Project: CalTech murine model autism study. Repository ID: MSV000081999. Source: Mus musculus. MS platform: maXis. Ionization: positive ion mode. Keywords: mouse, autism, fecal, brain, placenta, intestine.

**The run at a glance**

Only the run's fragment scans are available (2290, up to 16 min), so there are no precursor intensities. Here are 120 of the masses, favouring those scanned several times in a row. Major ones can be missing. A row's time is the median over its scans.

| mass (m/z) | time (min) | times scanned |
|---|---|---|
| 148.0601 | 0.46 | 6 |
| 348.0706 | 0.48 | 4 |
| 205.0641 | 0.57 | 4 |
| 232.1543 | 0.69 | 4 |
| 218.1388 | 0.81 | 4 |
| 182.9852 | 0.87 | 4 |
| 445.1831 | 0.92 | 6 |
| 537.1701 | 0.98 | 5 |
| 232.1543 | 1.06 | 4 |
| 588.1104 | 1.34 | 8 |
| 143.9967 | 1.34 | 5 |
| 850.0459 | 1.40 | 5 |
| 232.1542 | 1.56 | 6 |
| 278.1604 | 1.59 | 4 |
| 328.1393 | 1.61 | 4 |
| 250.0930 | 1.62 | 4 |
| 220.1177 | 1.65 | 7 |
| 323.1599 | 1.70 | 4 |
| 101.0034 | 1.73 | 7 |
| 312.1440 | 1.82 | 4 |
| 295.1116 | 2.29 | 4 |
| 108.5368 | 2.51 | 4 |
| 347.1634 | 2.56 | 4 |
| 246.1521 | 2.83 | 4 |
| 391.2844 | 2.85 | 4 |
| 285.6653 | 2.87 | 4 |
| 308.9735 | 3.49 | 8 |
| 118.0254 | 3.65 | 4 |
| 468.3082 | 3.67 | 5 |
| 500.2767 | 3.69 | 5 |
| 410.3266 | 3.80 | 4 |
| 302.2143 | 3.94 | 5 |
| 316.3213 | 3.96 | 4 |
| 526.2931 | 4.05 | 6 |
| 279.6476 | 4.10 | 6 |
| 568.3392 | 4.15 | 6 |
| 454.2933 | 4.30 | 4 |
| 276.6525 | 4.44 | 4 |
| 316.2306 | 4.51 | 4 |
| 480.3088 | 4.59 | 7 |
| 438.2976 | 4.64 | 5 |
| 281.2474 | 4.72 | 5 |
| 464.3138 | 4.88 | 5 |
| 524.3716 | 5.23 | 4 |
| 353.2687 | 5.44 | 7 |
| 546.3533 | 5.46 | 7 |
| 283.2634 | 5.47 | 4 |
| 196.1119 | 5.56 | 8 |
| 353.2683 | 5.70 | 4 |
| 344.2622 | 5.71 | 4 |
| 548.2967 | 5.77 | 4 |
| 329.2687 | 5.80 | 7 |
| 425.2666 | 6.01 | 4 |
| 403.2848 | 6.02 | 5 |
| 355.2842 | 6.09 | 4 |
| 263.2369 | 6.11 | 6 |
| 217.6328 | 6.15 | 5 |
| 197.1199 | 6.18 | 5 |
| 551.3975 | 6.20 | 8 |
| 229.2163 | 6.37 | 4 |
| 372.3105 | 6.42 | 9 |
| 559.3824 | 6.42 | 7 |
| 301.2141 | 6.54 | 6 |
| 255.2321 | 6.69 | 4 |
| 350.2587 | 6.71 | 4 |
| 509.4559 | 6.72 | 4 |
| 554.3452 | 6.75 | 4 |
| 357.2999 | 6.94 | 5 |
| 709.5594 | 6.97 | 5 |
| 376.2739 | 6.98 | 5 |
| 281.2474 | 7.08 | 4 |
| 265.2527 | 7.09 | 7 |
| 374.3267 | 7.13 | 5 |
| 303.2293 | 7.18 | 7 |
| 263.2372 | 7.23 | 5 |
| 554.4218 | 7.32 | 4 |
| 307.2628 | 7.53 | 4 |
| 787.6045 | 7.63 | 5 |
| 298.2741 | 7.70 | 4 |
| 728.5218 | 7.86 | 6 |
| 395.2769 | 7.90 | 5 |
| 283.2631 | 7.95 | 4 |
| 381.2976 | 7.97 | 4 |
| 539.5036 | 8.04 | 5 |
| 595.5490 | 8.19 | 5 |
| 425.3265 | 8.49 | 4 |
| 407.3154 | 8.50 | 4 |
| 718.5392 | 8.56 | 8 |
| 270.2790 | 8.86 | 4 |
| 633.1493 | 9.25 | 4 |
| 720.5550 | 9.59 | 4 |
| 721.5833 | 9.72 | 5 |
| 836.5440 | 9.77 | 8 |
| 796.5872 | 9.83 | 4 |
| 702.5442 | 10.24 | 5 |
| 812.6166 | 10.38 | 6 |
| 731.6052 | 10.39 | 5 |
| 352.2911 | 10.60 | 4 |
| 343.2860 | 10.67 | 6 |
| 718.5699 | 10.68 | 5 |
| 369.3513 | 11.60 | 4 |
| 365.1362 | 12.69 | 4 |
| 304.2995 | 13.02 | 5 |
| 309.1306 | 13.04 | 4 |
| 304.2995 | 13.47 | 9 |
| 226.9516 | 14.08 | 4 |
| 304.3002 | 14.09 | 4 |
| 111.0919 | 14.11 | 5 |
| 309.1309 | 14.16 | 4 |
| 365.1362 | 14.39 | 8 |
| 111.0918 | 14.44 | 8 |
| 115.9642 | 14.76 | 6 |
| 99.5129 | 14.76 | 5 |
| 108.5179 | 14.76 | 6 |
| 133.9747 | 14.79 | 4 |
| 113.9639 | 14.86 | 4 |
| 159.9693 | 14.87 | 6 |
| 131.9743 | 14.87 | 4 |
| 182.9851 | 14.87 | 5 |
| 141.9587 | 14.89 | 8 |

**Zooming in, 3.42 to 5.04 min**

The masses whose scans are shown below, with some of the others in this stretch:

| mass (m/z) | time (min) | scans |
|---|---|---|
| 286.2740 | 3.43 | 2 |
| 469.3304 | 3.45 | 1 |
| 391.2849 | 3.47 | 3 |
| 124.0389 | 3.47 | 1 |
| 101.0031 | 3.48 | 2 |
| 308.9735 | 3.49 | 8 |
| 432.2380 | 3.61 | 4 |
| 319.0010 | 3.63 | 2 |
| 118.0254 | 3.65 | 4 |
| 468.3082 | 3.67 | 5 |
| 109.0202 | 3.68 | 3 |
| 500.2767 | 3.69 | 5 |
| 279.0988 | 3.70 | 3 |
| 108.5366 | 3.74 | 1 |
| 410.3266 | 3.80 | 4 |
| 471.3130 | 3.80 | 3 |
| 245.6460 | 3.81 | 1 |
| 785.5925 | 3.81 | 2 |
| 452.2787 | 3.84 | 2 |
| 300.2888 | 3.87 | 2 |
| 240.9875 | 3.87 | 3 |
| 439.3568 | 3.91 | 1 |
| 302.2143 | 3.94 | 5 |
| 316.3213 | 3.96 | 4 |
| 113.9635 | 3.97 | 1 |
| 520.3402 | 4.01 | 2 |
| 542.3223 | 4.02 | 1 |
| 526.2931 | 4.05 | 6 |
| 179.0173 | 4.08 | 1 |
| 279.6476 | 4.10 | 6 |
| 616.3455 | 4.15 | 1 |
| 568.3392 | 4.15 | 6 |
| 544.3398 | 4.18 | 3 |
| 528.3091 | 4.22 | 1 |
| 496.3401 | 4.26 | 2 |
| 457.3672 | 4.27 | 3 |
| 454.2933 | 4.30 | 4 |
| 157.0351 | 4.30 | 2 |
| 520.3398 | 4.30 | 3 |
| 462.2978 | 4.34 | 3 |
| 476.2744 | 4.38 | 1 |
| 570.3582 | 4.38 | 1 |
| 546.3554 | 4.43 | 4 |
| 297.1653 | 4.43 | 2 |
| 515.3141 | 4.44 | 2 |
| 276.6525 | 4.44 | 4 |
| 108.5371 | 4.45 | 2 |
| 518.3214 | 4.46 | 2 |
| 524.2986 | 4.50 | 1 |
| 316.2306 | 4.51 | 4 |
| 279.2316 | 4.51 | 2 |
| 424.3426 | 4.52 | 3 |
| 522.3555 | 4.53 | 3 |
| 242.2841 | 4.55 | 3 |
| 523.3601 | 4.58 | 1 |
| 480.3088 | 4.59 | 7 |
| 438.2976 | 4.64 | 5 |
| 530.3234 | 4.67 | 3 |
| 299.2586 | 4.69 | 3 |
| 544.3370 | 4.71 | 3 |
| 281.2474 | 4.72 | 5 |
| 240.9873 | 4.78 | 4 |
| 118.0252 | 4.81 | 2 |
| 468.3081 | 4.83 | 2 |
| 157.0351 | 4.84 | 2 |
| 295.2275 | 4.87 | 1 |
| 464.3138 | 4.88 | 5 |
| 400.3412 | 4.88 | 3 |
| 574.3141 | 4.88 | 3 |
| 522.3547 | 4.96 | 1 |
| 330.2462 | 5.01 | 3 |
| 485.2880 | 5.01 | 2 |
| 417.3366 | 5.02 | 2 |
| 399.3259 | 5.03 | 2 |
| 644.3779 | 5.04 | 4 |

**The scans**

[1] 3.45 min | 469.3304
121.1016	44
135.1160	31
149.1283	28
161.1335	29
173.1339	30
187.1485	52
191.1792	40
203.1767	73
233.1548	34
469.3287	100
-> Fragments with one fitting formula: 149.1283 C6H17N2O2+, 121.1016 C9H13+.

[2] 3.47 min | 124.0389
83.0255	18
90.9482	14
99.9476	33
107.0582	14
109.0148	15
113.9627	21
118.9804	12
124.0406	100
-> Best ion formula, uncertain: C6H6NO2+. This scan alone may not settle the call.

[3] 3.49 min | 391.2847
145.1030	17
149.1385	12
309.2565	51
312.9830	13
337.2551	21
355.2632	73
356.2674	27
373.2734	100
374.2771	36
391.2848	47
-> Composition C24H39O4+; not identified further. This scan alone may not settle the call. Estimated probability 0.98.
Peak formulas, by exact mass:
  391.2848 precursor
  373.2734 C24H37O3+ loss of H2O
  355.2632 C24H35O2+ loss of 2 H2O

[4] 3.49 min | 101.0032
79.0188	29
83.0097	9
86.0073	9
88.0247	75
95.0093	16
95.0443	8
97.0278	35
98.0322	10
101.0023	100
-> Best ion formula, uncertain: C2H6NaOS+. Possibly formed in the source. Much of the strong signal is not assigned to this ion.

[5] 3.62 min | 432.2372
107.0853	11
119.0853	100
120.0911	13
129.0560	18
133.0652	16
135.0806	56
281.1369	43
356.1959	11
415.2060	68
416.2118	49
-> Best ion formula, uncertain: C24H34NO6+.

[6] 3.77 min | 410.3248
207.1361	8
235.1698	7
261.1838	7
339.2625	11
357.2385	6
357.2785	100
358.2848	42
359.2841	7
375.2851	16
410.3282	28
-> Composition C24H44NO4+; not identified further. Estimated probability 0.94. Class: Steroids and steroid derivatives. This scan alone may not settle the call.
Structure candidates for C24H40O4 [M+NH4]+, most likely first:
  Hyodeoxycholic acid, CC(CCC(=O)O)C1CCC2C3CC(O)C4CC(O)CCC4(C)C3CCC12C (6%)
  ChenoDeoxyCholic acid, CC(CCC(=O)O)C1CCC2C3C(O)CC4CC(O)CCC4(C)C3CCC12C (5%)
  Isodeoxycholic acid, CC(CCC(=O)O)C1CCC2C3C(O)CC4CCCCC4(C)C3CC(O)C12C (4%)
  Deoxycholic acid, CC(CCC(=O)O)C1CCC2C3CCC4CC(O)CCC4(C)C3CC(O)C12C (3%)
  not listed (82%)
Peak formulas, by exact mass:
  410.3282 precursor
  357.2785 C24H37O2+ loss of 2 H2O + NH3
  235.1698 C15H23O2+ loss of C9H21NO2

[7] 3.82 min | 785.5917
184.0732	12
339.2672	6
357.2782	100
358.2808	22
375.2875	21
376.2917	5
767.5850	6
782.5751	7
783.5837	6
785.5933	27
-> Ion C48H81O8+, likely [M+H]+ of C48H80O8; structure open. Estimated probability 0.76. Class: Steroids and steroid derivatives.
Peak formulas, by exact mass:
  785.5933 precursor
  767.5850 C48H79O7+ loss of H2O
  357.2782 C24H37O2+

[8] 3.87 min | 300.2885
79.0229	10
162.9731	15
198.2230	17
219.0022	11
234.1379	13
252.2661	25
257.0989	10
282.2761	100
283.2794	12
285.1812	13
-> Composition C18H38NO2+; not identified further. This scan alone may not settle the call.

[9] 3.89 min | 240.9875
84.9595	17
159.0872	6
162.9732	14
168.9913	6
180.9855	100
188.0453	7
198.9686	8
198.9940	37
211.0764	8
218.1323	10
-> Reads as inorganic or metal-containing ion. Estimated probability 0.80.

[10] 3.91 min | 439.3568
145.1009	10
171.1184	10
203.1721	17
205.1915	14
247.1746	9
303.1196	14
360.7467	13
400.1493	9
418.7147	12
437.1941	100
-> Best ion formula, uncertain: C30H47O2+. Much of the strong signal is not assigned to this ion.

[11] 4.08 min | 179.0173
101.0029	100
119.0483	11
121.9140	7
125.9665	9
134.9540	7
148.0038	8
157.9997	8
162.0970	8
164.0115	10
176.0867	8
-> Best ion formula, uncertain: C4H12NaO2S2+. This scan alone may not settle the call. Estimated probability 0.80.
Peak formulas, by exact mass:
  134.9540 CH4NaO2S2+ loss of C3H8
  101.0029 C2H6NaOS+ loss of C2H6OS

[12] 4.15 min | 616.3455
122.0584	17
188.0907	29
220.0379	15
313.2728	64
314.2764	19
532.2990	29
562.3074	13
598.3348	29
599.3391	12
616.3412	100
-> Precursor loses H2O to 598.3348.

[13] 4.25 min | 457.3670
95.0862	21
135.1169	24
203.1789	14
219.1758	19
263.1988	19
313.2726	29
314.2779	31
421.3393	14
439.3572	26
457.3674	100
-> Composition C30H49O3+; not identified further.

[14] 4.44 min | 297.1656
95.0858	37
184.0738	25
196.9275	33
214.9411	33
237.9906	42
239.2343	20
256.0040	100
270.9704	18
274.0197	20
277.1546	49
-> Fragments with one fitting formula: 95.0858 C7H11+.

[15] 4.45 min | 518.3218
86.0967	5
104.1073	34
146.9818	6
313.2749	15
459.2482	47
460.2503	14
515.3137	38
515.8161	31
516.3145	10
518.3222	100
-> Probably LPC 16:0, C24H50NO7P, as [M+Na]+. Estimated probability 0.89.
Peak formulas, by exact mass:
  518.3222 precursor
  459.2482 C21H41NaO7P+ loss of C3H9N
  313.2749 C19H37O3+
  146.9818 C2H5NaO4P+
  104.1073 C5H14NO+
  86.0967 C5H12N+

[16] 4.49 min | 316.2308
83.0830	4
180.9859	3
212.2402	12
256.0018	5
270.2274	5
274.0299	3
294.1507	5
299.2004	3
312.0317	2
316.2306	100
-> Unassigned.

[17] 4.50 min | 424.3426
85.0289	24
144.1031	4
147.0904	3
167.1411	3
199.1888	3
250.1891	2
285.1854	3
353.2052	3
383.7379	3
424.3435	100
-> Best ion formula, uncertain: C25H46NO4+. Estimated probability 0.79.
Peak formulas, by exact mass:
  424.3435 precursor
  144.1031 C7H14NO2+
  85.0289 C4H5O2+

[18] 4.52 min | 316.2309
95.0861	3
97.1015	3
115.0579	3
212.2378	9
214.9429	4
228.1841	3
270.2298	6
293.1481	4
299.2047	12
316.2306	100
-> Precursor loses NH3 to 299.2047. Fragments with one fitting formula: 97.1015 C7H13+, 95.0861 C7H11+.

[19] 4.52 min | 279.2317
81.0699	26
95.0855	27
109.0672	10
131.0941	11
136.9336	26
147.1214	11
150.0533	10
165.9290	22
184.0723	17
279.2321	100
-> Fragments with one fitting formula: 95.0855 C7H11+, 81.0699 C6H9+.

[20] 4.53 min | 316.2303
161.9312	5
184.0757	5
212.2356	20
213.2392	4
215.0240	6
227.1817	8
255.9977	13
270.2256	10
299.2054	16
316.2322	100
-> Precursor loses NH3 to 299.2054, CH2O2 to 270.2256.

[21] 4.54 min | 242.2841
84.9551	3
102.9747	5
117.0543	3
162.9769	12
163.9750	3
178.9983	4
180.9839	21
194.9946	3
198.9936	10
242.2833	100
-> Best ion formula, uncertain: C16H36N+.

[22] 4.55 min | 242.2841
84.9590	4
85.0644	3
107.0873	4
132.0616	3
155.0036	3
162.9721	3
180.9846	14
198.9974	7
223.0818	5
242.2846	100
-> Best ion formula, uncertain: C16H36N+.

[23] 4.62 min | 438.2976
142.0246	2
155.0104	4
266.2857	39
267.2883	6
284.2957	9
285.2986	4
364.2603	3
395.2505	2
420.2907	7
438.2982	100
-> A weak lead: LPE O-16:1, C21H44NO6P, [M+H]+. This scan alone may not settle the call. Estimated probability 0.69.
Peak formulas, by exact mass:
  438.2982 precursor
  364.2603 C18H39NO4P+ loss of C3H6O2
  284.2957 C18H38NO+ loss of C3H7O5P
  266.2857 C18H36N+ loss of C3H9O6P
  155.0104 C3H8O5P+

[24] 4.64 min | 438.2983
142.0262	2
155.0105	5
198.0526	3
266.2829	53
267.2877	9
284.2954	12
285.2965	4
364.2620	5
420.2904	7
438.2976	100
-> Composition C21H45NO6P+; not identified further. This scan alone may not settle the call.

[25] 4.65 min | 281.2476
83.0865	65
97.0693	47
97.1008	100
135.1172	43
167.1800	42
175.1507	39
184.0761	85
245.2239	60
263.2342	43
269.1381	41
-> Fragments with one fitting formula: 167.1800 C12H23+, 135.1172 C10H15+, 97.1008 C7H13+.

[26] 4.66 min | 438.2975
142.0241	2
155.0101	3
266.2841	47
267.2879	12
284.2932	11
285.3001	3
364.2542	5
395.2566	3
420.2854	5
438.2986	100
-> A weak lead: LPE O-16:1, C21H44NO6P, [M+H]+. This scan alone may not settle the call. Estimated probability 0.69.
Peak formulas, by exact mass:
  438.2986 precursor
  395.2566 C19H40O6P+ loss of C2H5N
  266.2841 C18H36N+ loss of C3H9O6P
  155.0101 C3H8O5P+

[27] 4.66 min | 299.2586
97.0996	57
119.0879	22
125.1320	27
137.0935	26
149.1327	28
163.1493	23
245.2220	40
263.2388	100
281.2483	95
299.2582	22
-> Best ion formula, uncertain: C18H35O3+. Much of the strong signal is not assigned to this ion.

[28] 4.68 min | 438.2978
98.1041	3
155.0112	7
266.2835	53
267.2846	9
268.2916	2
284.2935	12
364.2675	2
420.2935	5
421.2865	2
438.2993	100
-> Composition C21H45NO6P+; not identified further. This scan alone may not settle the call.

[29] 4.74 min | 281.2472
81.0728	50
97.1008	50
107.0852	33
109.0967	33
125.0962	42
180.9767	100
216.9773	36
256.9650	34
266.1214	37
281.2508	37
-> Best ion formula, uncertain: C18H33O2+. Much of the strong signal is not assigned to this ion.

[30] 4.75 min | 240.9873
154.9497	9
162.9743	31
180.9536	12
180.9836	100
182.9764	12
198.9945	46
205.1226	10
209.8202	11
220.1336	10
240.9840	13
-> Reads as inorganic or metal-containing ion. Estimated probability 0.80.

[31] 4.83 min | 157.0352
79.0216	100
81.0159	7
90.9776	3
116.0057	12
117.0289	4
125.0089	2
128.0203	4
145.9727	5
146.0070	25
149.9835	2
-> Best ion formula, uncertain: C4H13O2S2+. Estimated probability 0.89.
Peak formulas, by exact mass:
  79.0216 C2H7OS+ loss of C2H6OS

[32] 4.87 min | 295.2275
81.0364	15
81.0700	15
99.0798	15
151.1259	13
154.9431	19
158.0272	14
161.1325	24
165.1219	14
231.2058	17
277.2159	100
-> Best ion formula, uncertain: C18H31O3+. Estimated probability 0.84.
Peak formulas, by exact mass:
  277.2159 C18H29O2+ loss of H2O
  161.1325 C12H17+ loss of C6H14O3
  99.0798 C6H11O+ loss of C12H20O2
  81.0700 C6H9+

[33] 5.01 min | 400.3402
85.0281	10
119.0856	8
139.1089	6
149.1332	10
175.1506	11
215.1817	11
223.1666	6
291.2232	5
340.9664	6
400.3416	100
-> Fragments with one fitting formula: 149.1332 C11H17+, 119.0856 C9H11+, 85.0281 C4H5O2+.

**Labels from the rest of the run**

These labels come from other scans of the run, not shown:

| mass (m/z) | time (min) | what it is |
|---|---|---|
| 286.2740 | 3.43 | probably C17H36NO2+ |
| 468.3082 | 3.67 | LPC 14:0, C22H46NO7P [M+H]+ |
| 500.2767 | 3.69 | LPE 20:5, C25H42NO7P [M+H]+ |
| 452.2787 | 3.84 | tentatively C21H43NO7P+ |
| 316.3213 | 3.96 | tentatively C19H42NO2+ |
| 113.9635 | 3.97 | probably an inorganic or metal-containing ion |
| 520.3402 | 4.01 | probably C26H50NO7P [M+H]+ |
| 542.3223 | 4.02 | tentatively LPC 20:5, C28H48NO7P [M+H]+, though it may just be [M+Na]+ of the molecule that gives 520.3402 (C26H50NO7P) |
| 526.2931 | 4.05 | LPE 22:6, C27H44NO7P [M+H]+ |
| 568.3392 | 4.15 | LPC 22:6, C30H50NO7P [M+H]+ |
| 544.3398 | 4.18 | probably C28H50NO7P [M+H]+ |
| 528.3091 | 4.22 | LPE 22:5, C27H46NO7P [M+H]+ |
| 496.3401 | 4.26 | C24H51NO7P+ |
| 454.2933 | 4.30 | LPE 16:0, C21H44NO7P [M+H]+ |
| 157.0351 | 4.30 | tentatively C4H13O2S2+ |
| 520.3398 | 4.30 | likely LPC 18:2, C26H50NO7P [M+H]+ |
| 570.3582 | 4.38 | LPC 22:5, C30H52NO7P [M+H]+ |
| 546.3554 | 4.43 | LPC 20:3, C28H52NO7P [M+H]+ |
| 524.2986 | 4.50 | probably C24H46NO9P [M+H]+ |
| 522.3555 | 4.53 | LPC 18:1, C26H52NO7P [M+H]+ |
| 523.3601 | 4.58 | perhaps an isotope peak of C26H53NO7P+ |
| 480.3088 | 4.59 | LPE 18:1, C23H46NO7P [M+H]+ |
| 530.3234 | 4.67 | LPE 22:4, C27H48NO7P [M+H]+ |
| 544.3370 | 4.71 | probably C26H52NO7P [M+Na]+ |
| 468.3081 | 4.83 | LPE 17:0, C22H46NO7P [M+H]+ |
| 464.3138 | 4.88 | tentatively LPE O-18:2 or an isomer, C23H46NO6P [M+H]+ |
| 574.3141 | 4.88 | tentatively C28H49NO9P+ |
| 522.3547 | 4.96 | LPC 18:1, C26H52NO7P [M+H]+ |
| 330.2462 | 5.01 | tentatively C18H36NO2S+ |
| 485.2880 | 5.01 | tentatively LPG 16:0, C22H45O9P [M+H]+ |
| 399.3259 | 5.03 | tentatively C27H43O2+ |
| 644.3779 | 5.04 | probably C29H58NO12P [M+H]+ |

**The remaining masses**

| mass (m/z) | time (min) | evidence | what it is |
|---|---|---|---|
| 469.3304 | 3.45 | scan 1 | unknown |
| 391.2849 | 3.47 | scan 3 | probably C24H39O4+ |
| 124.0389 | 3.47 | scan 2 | tentatively C6H6NO2+ |
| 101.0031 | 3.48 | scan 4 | tentatively C2H6NaOS+ (the spectrum may be mixed) |
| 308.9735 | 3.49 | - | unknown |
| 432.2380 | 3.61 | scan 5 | tentatively C24H34NO6+ |
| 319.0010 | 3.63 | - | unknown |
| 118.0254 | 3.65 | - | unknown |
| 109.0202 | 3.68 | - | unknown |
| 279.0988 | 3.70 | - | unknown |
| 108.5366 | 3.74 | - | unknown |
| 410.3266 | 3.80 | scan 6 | probably C24H44NO4+ |
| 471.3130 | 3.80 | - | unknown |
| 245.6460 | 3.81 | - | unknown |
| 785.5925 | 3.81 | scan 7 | probably C48H80O8 [M+H]+ |
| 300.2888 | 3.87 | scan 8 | probably C18H38NO2+ |
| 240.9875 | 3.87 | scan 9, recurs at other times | probably an inorganic or metal-containing ion (perhaps background, or a peak's tail) |
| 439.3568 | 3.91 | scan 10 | tentatively C30H47O2+ (the spectrum may be mixed) |
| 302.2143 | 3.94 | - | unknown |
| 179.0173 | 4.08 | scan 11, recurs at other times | tentatively C4H12NaO2S2+ (perhaps background, or a peak's tail) |
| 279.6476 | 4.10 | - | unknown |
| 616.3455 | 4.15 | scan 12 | unknown |
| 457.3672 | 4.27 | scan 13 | probably C30H49O3+ |
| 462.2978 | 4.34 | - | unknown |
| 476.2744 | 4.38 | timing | probably [M+Na]+ of the molecule that gives 454.2933 (LPE 16:0) |
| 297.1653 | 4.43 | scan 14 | unknown |
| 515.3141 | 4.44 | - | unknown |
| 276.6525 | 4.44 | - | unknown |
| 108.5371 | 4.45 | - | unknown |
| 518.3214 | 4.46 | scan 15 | likely LPC 16:0, C24H50NO7P [M+Na]+ |
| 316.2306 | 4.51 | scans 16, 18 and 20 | unknown |
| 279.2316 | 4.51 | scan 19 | unknown |
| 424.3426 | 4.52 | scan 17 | tentatively C25H46NO4+ |
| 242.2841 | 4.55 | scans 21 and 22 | tentatively C16H36N+ |
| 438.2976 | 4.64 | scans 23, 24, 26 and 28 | tentatively LPE O-16:1, C21H44NO6P [M+H]+ |
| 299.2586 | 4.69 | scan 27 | tentatively C18H35O3+ (the spectrum may be mixed) |
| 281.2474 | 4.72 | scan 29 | tentatively C18H33O2+ (the spectrum may be mixed) |
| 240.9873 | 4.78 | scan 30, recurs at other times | probably an inorganic or metal-containing ion (perhaps background, or a peak's tail) |
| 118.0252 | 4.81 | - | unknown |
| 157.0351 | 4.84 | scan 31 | tentatively C4H13O2S2+ |
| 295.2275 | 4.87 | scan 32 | tentatively C18H31O3+ |
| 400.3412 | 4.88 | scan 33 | unknown |
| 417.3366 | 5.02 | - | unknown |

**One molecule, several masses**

- At 4.30 min, 2 masses probably come from one molecule, LPE 16:0 (C21H44NO7P): 454.2933 [M+H]+ and 476.2744 [M+Na]+.